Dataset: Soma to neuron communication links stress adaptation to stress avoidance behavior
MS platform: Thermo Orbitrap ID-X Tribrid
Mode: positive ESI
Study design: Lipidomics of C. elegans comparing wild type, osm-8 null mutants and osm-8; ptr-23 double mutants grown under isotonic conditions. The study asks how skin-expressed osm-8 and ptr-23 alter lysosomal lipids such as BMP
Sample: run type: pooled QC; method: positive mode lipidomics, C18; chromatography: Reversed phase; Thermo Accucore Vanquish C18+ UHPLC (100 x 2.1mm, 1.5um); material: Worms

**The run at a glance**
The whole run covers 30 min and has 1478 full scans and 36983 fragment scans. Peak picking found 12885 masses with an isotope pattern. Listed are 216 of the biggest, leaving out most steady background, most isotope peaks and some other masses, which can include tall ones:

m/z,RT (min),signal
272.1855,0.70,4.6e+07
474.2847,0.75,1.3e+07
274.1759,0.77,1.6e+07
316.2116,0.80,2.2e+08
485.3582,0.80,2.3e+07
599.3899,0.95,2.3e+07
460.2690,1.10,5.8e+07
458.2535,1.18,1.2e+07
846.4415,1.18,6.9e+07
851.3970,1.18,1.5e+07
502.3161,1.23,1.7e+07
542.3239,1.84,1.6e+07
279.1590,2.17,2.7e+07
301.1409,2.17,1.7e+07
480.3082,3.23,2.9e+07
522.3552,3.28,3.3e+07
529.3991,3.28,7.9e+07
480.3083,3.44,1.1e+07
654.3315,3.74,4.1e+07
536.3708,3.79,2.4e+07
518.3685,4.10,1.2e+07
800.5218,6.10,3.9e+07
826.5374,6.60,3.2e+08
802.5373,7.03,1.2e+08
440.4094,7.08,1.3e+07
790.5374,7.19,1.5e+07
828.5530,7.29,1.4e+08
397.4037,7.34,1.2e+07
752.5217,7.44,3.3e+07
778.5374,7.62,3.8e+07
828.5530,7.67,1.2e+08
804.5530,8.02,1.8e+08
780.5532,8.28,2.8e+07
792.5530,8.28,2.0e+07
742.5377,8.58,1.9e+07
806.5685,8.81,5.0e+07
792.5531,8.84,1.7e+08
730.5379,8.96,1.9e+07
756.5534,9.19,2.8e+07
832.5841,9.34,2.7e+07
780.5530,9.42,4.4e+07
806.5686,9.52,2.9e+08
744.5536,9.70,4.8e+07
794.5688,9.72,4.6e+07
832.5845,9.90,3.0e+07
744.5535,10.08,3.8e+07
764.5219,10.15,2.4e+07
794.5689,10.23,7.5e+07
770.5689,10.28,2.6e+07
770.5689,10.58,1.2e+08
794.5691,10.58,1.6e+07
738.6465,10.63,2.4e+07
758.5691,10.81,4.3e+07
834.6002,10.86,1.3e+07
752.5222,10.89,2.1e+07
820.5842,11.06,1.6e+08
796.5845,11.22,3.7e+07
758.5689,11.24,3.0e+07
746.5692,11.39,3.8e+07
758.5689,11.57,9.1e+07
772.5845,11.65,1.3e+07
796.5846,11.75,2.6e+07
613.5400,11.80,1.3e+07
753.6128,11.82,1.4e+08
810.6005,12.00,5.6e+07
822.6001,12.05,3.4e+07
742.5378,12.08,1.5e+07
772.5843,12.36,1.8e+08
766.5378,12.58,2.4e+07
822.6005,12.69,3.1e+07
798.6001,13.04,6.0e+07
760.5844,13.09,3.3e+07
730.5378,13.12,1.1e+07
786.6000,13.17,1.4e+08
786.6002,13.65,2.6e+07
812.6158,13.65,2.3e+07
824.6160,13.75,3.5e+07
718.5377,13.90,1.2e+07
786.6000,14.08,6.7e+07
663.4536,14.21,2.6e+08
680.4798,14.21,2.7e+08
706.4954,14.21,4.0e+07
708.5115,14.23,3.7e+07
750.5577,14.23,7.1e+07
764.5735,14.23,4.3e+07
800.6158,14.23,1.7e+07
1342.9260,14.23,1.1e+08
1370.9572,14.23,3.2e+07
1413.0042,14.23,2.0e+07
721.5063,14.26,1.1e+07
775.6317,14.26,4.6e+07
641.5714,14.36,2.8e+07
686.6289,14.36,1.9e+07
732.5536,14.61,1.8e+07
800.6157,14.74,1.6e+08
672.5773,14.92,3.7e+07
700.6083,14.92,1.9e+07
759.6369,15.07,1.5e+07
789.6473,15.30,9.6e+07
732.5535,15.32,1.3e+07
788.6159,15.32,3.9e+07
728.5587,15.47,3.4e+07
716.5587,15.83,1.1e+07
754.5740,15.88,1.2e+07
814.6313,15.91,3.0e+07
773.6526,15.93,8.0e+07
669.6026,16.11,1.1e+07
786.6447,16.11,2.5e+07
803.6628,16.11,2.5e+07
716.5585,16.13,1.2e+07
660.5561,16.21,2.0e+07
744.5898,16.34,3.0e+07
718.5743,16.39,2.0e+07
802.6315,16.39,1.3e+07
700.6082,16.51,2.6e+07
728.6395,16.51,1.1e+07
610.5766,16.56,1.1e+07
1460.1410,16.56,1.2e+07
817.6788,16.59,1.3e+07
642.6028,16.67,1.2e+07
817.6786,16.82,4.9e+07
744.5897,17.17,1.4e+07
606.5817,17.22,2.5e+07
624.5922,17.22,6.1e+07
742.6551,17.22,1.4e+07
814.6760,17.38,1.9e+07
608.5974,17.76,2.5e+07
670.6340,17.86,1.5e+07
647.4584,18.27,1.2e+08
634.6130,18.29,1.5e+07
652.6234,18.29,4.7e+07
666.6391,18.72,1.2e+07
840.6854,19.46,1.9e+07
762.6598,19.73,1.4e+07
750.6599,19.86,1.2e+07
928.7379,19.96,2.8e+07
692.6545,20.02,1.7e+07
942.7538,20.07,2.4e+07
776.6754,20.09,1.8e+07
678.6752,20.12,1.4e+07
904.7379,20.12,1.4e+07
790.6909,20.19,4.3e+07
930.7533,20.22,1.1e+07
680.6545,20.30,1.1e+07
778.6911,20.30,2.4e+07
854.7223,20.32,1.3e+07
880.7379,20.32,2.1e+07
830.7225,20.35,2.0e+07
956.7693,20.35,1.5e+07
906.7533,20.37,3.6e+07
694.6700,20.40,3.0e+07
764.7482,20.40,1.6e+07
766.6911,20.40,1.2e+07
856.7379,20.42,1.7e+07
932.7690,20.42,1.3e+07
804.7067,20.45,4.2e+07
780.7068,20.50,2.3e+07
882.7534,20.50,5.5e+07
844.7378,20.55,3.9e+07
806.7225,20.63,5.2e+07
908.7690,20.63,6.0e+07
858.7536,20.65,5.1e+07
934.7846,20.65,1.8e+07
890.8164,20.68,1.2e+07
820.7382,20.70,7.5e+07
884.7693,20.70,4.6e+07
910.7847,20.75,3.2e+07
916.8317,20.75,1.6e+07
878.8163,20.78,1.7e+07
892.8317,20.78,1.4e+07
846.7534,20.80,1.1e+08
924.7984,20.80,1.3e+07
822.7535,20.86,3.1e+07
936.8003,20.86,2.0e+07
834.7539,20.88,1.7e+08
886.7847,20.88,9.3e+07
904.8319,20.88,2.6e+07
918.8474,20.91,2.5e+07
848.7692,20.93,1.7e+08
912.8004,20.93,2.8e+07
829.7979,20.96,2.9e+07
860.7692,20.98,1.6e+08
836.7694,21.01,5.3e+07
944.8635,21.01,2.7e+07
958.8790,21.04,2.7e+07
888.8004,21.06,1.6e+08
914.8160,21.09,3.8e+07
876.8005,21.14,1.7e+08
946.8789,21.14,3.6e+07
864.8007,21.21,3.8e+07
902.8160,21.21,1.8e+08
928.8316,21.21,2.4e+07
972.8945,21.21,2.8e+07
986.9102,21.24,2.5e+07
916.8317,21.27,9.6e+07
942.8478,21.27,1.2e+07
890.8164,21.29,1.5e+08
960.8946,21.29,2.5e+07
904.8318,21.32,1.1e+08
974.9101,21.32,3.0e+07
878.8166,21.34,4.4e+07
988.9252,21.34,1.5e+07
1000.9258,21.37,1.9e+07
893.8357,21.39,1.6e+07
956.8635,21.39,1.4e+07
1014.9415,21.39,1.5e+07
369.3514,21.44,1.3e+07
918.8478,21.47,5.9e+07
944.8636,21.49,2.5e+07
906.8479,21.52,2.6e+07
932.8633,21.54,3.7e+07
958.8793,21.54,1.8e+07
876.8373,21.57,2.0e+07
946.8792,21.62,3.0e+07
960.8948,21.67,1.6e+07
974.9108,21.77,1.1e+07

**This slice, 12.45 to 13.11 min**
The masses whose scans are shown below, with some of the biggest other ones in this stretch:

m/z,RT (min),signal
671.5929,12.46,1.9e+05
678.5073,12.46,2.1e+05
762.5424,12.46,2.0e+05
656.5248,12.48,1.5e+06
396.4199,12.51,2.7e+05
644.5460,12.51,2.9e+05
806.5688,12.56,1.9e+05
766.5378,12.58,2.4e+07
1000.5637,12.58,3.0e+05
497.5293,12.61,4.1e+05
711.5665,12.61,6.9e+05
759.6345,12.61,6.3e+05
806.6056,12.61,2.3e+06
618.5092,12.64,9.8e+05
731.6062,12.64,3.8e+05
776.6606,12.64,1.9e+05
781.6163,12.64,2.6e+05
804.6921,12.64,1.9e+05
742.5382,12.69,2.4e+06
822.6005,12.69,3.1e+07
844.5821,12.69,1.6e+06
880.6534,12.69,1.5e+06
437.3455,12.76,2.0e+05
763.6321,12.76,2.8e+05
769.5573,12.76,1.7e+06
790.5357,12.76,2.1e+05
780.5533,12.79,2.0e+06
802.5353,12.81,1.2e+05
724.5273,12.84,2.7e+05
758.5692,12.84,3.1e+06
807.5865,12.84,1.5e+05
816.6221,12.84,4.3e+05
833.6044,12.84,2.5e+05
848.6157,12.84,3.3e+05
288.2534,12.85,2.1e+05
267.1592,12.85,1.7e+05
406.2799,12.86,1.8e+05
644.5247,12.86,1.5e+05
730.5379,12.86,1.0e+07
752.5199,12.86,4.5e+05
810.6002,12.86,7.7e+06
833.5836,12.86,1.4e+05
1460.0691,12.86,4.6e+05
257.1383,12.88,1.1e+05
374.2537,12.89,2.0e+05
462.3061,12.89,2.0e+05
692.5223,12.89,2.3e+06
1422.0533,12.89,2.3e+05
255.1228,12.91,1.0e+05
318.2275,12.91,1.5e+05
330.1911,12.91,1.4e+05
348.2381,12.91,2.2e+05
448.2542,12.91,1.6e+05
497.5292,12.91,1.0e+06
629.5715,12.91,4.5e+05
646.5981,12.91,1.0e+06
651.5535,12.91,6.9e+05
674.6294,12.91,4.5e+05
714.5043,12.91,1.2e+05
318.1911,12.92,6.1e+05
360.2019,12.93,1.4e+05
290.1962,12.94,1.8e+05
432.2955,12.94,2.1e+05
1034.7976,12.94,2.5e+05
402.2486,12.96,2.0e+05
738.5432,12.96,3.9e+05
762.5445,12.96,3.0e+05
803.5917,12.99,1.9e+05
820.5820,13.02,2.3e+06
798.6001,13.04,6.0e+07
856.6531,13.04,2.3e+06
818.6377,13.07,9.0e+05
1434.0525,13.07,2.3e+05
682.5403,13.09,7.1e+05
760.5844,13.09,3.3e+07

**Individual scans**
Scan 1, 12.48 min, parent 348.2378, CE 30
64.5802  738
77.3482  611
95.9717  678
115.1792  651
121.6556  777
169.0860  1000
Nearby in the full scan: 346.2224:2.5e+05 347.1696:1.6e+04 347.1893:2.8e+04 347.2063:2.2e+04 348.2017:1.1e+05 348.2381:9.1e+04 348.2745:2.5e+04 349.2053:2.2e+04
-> Best ion formula, uncertain: C17H34NO6+. Another ion of the same compound would help confirm this. Some main peaks are unassigned, so the spectrum may be mixed. The spectrum may be mixed.

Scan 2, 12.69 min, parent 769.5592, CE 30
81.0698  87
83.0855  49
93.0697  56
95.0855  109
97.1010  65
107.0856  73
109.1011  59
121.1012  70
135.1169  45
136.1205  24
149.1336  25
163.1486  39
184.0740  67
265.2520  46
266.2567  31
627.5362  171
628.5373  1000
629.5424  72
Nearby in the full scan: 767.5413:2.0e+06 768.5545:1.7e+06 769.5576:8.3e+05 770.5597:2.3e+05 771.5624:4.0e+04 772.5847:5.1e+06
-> Small ions: 121.1012 C9H13+, 109.1011 C8H13+, 107.0856 C8H11+, 97.1010 C7H13+, 95.0855 C7H11+, 93.0697 C7H9+, 81.0698 C6H9+.

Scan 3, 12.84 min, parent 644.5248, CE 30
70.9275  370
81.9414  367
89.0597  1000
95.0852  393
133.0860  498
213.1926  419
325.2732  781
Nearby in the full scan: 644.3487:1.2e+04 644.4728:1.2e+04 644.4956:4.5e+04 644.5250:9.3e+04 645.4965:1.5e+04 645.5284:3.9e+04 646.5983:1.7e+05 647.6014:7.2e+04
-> Best ion formula, uncertain: C40H70NO5+.
Fragment ions: 95.0852 C7H11+ | 325.2732 C20H37O3+

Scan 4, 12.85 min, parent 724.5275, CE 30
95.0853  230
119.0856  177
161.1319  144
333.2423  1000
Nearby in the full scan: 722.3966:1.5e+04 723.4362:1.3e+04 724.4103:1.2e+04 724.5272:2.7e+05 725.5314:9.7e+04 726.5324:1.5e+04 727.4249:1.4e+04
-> The ion is C41H75NO7P+. (p = 0.97). Class: Glycerophospholipids.
Fragment ions: 95.0853 C7H11+ | 119.0856 C9H11+ | 161.1319 C12H17+ | 333.2423 C21H33O3+

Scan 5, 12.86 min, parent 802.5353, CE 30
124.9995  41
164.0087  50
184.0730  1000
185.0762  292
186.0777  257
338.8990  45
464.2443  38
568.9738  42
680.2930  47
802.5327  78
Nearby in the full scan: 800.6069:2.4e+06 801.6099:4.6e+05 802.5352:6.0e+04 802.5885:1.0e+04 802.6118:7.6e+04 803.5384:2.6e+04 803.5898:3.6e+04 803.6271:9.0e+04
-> The ion is C44H78NNaO8P+. (p = 0.98). Class: Glycerophospholipids. Another ion of the same compound would help confirm this.
Fragment ions: 164.0087 C2H8NNaO4P+ | 802.5327 precursor

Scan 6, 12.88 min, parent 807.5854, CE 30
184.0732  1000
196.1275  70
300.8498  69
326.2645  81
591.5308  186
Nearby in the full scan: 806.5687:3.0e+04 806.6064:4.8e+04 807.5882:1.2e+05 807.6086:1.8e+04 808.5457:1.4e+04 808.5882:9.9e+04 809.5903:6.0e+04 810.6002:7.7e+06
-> Likely the lipid PC 34:2;O2 (C42H80NO10P, [M+NH4]+). (p = 0.72).
Fragment ions: 184.0732 C5H15NO4P+ | 591.5308 C33H71N2O6+

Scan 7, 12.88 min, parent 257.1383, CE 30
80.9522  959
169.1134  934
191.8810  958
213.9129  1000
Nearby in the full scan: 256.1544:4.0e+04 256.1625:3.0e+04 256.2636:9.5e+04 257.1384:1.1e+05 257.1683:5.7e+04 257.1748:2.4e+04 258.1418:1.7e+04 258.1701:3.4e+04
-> The ion is C13H21O5+. Another ion of the same compound would help confirm this.

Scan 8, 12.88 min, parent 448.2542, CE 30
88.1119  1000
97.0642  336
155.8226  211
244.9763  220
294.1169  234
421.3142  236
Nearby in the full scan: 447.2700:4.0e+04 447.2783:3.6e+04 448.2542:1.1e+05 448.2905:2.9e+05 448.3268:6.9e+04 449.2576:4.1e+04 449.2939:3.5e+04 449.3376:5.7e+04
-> Small ions: 97.0642 C6H9O+, 88.1119 C5H14N+. The spectrum may be mixed.

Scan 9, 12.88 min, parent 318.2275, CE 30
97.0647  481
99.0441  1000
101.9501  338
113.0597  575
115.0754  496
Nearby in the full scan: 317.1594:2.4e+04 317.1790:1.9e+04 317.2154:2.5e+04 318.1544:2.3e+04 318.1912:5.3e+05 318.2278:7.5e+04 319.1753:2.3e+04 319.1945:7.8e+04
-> Best ion formula, uncertain: C16H32NO5+. This scan alone may not settle the call. (p = 0.84) The spectrum may be mixed.
Fragment ions: 97.0647 C6H9O+ | 99.0441 C5H7O2+ | 113.0597 C6H9O2+ | 115.0754 C6H11O2+

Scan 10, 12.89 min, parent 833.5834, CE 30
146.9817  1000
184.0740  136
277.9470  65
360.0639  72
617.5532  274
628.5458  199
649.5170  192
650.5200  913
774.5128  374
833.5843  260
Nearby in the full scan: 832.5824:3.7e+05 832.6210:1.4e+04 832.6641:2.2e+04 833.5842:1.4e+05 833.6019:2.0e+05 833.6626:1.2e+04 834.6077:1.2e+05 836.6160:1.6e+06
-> Likely the lipid PC 38:4 (C46H84NO8P, [M+Na]+). The selected precursor is its M+1 isotope peak. (p = 0.77) The spectrum may be mixed.

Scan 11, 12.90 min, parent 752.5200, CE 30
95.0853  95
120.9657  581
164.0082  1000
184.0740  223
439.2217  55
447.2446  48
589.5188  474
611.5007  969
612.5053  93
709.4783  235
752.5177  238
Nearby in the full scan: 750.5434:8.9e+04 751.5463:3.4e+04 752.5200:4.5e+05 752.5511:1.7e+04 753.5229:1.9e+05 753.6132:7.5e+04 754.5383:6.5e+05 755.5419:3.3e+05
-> The ion is C40H76NNaO8P+. (p = 0.97). Class: Glycerophospholipids.
Fragment ions: 95.0853 C7H11+ | 164.0082 C2H8NNaO4P+ | 439.2217 C21H37NaO6P+ | 589.5188 C38H69O4+ | 709.4783 C38H71NaO8P+ (loss of C2H5N) | 752.5177 precursor

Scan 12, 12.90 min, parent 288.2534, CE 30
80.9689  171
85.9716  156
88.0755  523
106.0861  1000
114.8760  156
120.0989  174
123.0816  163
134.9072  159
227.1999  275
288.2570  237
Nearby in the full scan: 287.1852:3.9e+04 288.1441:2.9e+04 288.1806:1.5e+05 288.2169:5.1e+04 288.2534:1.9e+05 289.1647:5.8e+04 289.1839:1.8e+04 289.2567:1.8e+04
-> Tentatively Lauryl diethanolamide, CCCCCCCCCCCC(=O)N(CCO)CCO or a related isomer (C16H33NO3, [M+H]+). This scan alone may not settle the call. (p = 0.59) The spectrum may be mixed.
Chance of each structure for C16H33NO3 [M+H]+: 29% Lauryl diethanolamide, CCCCCCCCCCCC(=O)N(CCO)CCO | 71% none of these
Fragment ions: 88.0755 C4H10NO+ | 106.0861 C4H12NO2+ | 227.1999 C14H27O2+ (loss of C2H7NO)

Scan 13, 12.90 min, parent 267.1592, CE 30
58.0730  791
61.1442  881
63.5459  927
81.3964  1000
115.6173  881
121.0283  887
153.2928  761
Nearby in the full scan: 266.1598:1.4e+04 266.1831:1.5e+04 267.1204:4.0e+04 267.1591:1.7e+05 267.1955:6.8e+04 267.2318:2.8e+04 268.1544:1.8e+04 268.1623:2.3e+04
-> Best ion formula, uncertain: C15H23O4+. This scan alone may not settle the call. Some main peaks are unassigned, so the spectrum may be mixed.

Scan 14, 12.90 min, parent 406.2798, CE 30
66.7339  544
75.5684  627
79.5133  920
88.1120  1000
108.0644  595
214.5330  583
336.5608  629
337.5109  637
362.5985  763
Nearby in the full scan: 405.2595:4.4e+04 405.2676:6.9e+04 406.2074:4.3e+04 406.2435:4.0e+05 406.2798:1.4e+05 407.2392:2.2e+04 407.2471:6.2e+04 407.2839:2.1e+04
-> Best ion formula, uncertain: C20H40NO7+. This scan alone may not settle the call. Some main peaks are unassigned, so the spectrum may be mixed. The spectrum may be mixed.

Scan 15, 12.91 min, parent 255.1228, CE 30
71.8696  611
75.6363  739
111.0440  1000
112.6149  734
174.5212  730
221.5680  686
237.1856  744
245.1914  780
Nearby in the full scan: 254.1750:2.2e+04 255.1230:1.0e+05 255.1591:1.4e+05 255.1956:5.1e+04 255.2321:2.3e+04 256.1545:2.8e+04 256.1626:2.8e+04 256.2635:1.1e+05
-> Best ion formula, uncertain: C13H19O5+. Another ion of the same compound would help confirm this. Some main peaks are unassigned, so the spectrum may be mixed. The spectrum may be mixed.

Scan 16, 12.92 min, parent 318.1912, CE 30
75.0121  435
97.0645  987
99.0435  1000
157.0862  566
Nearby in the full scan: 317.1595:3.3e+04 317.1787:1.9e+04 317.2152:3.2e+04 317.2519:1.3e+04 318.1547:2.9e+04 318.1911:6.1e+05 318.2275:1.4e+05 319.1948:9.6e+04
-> Best ion formula, uncertain: C15H28NO6+. (p = 0.54).
Fragment ions: 97.0645 C6H9O+ | 99.0435 C5H7O2+ | 157.0862 C8H13O3+

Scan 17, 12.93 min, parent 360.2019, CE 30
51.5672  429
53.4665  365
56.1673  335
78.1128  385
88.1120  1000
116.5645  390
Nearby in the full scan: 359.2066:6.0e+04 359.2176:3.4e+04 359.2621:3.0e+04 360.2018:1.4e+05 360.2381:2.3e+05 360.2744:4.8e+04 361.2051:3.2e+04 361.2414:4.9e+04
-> Best ion formula, uncertain: C17H30NO7+. Another ion of the same compound would help confirm this. Some main peaks are unassigned, so the spectrum may be mixed. The spectrum may be mixed.

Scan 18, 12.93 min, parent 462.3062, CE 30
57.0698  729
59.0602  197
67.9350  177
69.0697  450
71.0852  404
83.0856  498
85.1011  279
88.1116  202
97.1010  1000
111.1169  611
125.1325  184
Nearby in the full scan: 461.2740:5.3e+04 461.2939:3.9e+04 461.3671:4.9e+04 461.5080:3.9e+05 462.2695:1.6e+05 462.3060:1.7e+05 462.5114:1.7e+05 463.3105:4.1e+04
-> Ranked ion formulas (unconfirmed): C23H44NO8+, score 0.91. If C23H44NO8+: fragments: 125.1325 C9H17+, 111.1169 C8H15+, 97.1010 C7H13+, 85.1011 C6H13+, 83.0856 C6H11+, 71.0852 C5H11+, 69.0697 C5H9+, 57.0698 C4H9+. The spectrum may be mixed.

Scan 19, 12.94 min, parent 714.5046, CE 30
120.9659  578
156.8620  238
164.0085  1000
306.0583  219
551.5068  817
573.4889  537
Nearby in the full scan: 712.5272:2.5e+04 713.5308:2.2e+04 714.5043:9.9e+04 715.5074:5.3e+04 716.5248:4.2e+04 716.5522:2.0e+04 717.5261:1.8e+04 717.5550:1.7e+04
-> Likely formula C37H74NO8P ([M+Na]+, ion C37H74NNaO8P+).

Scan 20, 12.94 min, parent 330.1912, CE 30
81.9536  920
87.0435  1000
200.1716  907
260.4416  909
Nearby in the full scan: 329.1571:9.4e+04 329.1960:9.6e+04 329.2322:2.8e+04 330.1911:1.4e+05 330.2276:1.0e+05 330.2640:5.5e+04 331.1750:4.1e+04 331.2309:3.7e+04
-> Best ion formula, uncertain: C16H28NO6+. This scan alone may not settle the call. Some main peaks are unassigned, so the spectrum may be mixed. The spectrum may be mixed.

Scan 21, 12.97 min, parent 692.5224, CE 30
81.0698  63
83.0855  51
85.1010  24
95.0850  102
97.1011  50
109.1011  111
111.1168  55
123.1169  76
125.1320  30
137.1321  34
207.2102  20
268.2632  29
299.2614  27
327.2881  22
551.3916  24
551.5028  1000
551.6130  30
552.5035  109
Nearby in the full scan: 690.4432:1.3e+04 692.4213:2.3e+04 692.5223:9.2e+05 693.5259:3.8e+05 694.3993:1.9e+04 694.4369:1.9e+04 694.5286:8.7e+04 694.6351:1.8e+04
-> Elutes with scan 19, and the two masses fit one molecule, C37H74NO8P, as [M+Na]+ there and [M+H]+ here. Level 3: PE 32:0 | C37H74NO8P | [M+H]+.
Fragment ions: 81.0698 C6H9+ | 83.0855 C6H11+ | 95.0850 C7H11+ | 97.1011 C7H13+ | 109.1011 C8H13+ | 111.1168 C8H15+ | 123.1169 C9H15+ | 551.5028 C35H67O4+

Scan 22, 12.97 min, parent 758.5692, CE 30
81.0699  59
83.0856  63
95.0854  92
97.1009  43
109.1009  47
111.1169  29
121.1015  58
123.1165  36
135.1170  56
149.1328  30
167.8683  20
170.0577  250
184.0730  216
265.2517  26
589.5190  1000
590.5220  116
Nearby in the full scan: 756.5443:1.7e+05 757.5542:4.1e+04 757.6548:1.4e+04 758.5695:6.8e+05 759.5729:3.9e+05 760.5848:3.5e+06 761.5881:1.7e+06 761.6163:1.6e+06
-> Likely formula C42H80NO8P ([M+H]+, ion C42H81NO8P+). (p = 1.00). Class: Glycerophospholipids.
Chance of each structure for C42H80NO8P [M+H]+: 8% CCCCCCCC=CCCCCCCCC(=O)OCC(COP(=O)(O)OCCN(C)C)OC(=O)CCCCCCCC=CCCCCCCCC (in silico) | 4% PE-NMe2(20:2(11Z,14Z)/15:0), CCCCCC=CCC=CCCCCCCCCCC(=O)OCC(COP(=O)(O)OCCN(C)C)OC(=O)CCCCCCCCCCCCCC | 3% CCCCCCCC=CCCCCCCCC(=O)OC(COC(=O)CCCCCCCC=CCCCCCCCC)COP(=O)(O)OCCN(C)C (in silico) | 85% none of these
Fragment ions: 81.0699 C6H9+ | 83.0856 C6H11+ | 95.0854 C7H11+ | 97.1009 C7H13+ | 109.1009 C8H13+ | 121.1015 C9H13+ | 135.1170 C10H15+ | 170.0577 C4H13NO4P+ | 184.0730 C5H15NO4P+ | 589.5190 C38H69O4+

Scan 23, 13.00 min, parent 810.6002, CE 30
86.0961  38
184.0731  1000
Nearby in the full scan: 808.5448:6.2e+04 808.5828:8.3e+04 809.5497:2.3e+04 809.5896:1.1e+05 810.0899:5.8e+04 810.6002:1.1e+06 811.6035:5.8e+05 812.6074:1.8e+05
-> Likely formula C46H84NO8P ([M+H]+, ion C46H85NO8P+). (p = 0.92). Class: Glycerophospholipids.
Fragment ions: 184.0731 C5H15NO4P+

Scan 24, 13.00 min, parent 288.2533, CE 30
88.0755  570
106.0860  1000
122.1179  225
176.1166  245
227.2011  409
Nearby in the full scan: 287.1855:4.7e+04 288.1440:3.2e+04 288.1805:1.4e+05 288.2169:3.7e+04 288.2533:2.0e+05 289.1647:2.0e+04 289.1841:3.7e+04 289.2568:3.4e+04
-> [M+H]+ of C16H33NO3: Lauryl diethanolamide, CCCCCCCCCCCC(=O)N(CCO)CCO, or an isomer much like it. (p = 0.97). Class: Fatty Acyls.
Chance of each structure for C16H33NO3 [M+H]+: 16% Lauryl diethanolamide, CCCCCCCCCCCC(=O)N(CCO)CCO | 84% none of these
Fragment ions: 88.0755 C4H10NO+ | 106.0860 C4H12NO2+ | 227.2011 C14H27O2+ (loss of C2H7NO)

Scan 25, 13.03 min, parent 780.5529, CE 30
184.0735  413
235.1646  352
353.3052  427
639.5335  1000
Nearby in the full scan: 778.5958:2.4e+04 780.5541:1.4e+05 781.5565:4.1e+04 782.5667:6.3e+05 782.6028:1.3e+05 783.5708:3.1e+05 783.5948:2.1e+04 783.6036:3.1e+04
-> The ion is C42H80NNaO8P+. (p = 0.92). Class: Glycerophospholipids. Another ion of the same compound would help confirm this.
Fragment ions: 353.3052 C22H41O3+

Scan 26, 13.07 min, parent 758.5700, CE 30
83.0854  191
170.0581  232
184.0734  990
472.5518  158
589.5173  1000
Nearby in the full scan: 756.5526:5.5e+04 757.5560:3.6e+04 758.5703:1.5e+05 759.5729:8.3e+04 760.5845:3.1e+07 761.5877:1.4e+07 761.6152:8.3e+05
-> [M+H]+ of PC 34:2, C42H80NO8P (rule-based lipid annotation).
Fragment ions: 83.0854 C6H11+ | 170.0581 C4H13NO4P+ | 184.0734 C5H15NO4P+ | 589.5173 C38H69O4+

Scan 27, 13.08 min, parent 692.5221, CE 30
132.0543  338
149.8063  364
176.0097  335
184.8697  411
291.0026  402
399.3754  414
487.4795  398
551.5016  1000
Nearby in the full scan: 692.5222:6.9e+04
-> Comes out with scan 19, and together they fit one molecule, C37H74NO8P, as [M+Na]+ there and [M+H]+ here. Fragments are those of a phosphatidylethanolamine. Mass fits PE 32:0, C37H74NO8P, as [M+H]+.
Fragment ions: 176.0097 C5H7NO4P+ | 551.5016 C35H67O4+

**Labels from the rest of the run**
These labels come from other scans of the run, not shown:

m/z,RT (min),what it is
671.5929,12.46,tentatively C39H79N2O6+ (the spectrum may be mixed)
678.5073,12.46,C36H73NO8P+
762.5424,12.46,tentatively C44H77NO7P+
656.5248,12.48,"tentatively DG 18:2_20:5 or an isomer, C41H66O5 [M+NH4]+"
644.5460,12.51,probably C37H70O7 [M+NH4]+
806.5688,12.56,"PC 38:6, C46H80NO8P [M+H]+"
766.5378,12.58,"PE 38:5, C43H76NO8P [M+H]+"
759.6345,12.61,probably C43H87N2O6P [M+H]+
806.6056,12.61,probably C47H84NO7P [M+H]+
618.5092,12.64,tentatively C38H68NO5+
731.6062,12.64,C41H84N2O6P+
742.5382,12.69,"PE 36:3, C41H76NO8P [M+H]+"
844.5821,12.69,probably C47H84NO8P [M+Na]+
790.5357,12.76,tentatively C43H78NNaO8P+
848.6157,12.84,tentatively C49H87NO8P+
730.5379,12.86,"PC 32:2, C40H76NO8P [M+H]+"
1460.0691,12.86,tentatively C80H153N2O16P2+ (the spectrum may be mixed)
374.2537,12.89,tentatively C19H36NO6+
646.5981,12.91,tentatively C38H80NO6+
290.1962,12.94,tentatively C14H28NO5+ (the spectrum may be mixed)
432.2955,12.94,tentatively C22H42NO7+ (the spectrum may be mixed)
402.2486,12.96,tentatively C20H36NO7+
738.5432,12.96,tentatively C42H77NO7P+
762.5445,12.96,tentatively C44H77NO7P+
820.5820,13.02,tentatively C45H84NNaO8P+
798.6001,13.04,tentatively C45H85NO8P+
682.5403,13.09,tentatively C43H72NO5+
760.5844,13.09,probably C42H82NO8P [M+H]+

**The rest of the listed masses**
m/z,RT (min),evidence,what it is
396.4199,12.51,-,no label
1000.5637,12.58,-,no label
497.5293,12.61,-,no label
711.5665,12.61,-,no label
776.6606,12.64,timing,probably [M+NH4]+ of the molecule that gives 759.6345 (C43H87N2O6P)
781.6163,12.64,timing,probably [M+Na]+ of the molecule that gives 759.6345 (C43H87N2O6P)
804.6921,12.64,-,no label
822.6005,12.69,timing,probably [M+H]+ of the molecule that gives 844.5821 (C47H84NO8P)
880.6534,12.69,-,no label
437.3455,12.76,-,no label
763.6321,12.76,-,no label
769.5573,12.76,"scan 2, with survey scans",probably an isotope peak of 768.5536
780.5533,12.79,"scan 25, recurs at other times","probably C42H80NNaO8P+ (perhaps background, or a peak's tail)"
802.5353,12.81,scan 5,probably C44H78NNaO8P+
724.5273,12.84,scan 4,C41H75NO7P+
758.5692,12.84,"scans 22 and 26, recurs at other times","PC 34:2, C42H80NO8P [M+H]+ (perhaps background, or a peak's tail)"
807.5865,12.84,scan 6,"likely PC 34:2;O2, C42H80NO10P [M+NH4]+"
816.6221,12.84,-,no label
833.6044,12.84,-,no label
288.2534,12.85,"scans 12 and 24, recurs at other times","Lauryl diethanolamide or an isomer, C16H33NO3 [M+H]+, usually a lab contaminant (perhaps background, or a peak's tail)"
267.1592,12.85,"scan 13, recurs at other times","tentatively C15H23O4+ (the spectrum may be mixed) (perhaps background, or a peak's tail)"
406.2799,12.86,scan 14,tentatively C20H40NO7+ (the spectrum may be mixed)
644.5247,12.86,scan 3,tentatively C40H70NO5+
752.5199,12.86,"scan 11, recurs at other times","C40H76NNaO8P+ (perhaps background, or a peak's tail)"
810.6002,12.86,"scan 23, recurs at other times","probably C46H84NO8P [M+H]+ (perhaps background, or a peak's tail)"
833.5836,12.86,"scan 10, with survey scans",probably an isotope peak of 832.5824
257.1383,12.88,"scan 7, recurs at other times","probably C13H21O5+ (perhaps background, or a peak's tail)"
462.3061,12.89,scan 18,no label
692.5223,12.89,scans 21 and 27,"PE 32:0, C37H74NO8P [M+H]+"
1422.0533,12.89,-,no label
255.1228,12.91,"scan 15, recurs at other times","tentatively C13H19O5+ (the spectrum may be mixed) (perhaps background, or a peak's tail)"
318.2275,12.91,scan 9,tentatively C16H32NO5+ (the spectrum may be mixed)
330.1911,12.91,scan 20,tentatively C16H28NO6+ (the spectrum may be mixed)
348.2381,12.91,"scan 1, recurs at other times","tentatively C17H34NO6+ (the spectrum may be mixed) (perhaps background, or a peak's tail)"
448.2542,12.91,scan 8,no label
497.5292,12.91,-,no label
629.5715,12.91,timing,probably [M+H]+ of the molecule that gives 646.5981 (tentatively C38H76O6)
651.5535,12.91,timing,probably [M+Na]+ of the molecule that gives 646.5981 (tentatively C38H76O6)
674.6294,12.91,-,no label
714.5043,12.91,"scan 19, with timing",probably [M+Na]+ of the molecule that gives 692.5223 (PE 32:0)
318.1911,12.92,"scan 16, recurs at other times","tentatively C15H28NO6+ (perhaps background, or a peak's tail)"
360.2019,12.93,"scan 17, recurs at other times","tentatively C17H30NO7+ (the spectrum may be mixed) (perhaps background, or a peak's tail)"
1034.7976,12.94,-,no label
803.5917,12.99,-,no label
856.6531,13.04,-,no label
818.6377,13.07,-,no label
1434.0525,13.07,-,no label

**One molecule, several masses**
- At 12.61 min, 3 masses probably come from one molecule, C43H87N2O6P: 759.6345 [M+H]+, 781.6163 [M+Na]+ and 776.6606 [M+NH4]+.
- At 12.69 min, 2 masses probably come from one molecule, C47H84NO8P: 844.5821 [M+Na]+ and 822.6005 [M+H]+.
- At 12.89 min, 2 masses probably come from one molecule, PE 32:0 (C37H74NO8P): 692.5223 [M+H]+ and 714.5043 [M+Na]+.
- At 12.91 min, 3 masses probably come from one molecule, C38H76O6: 646.5981 [M+NH4]+, 629.5715 [M+H]+ and 651.5535 [M+Na]+.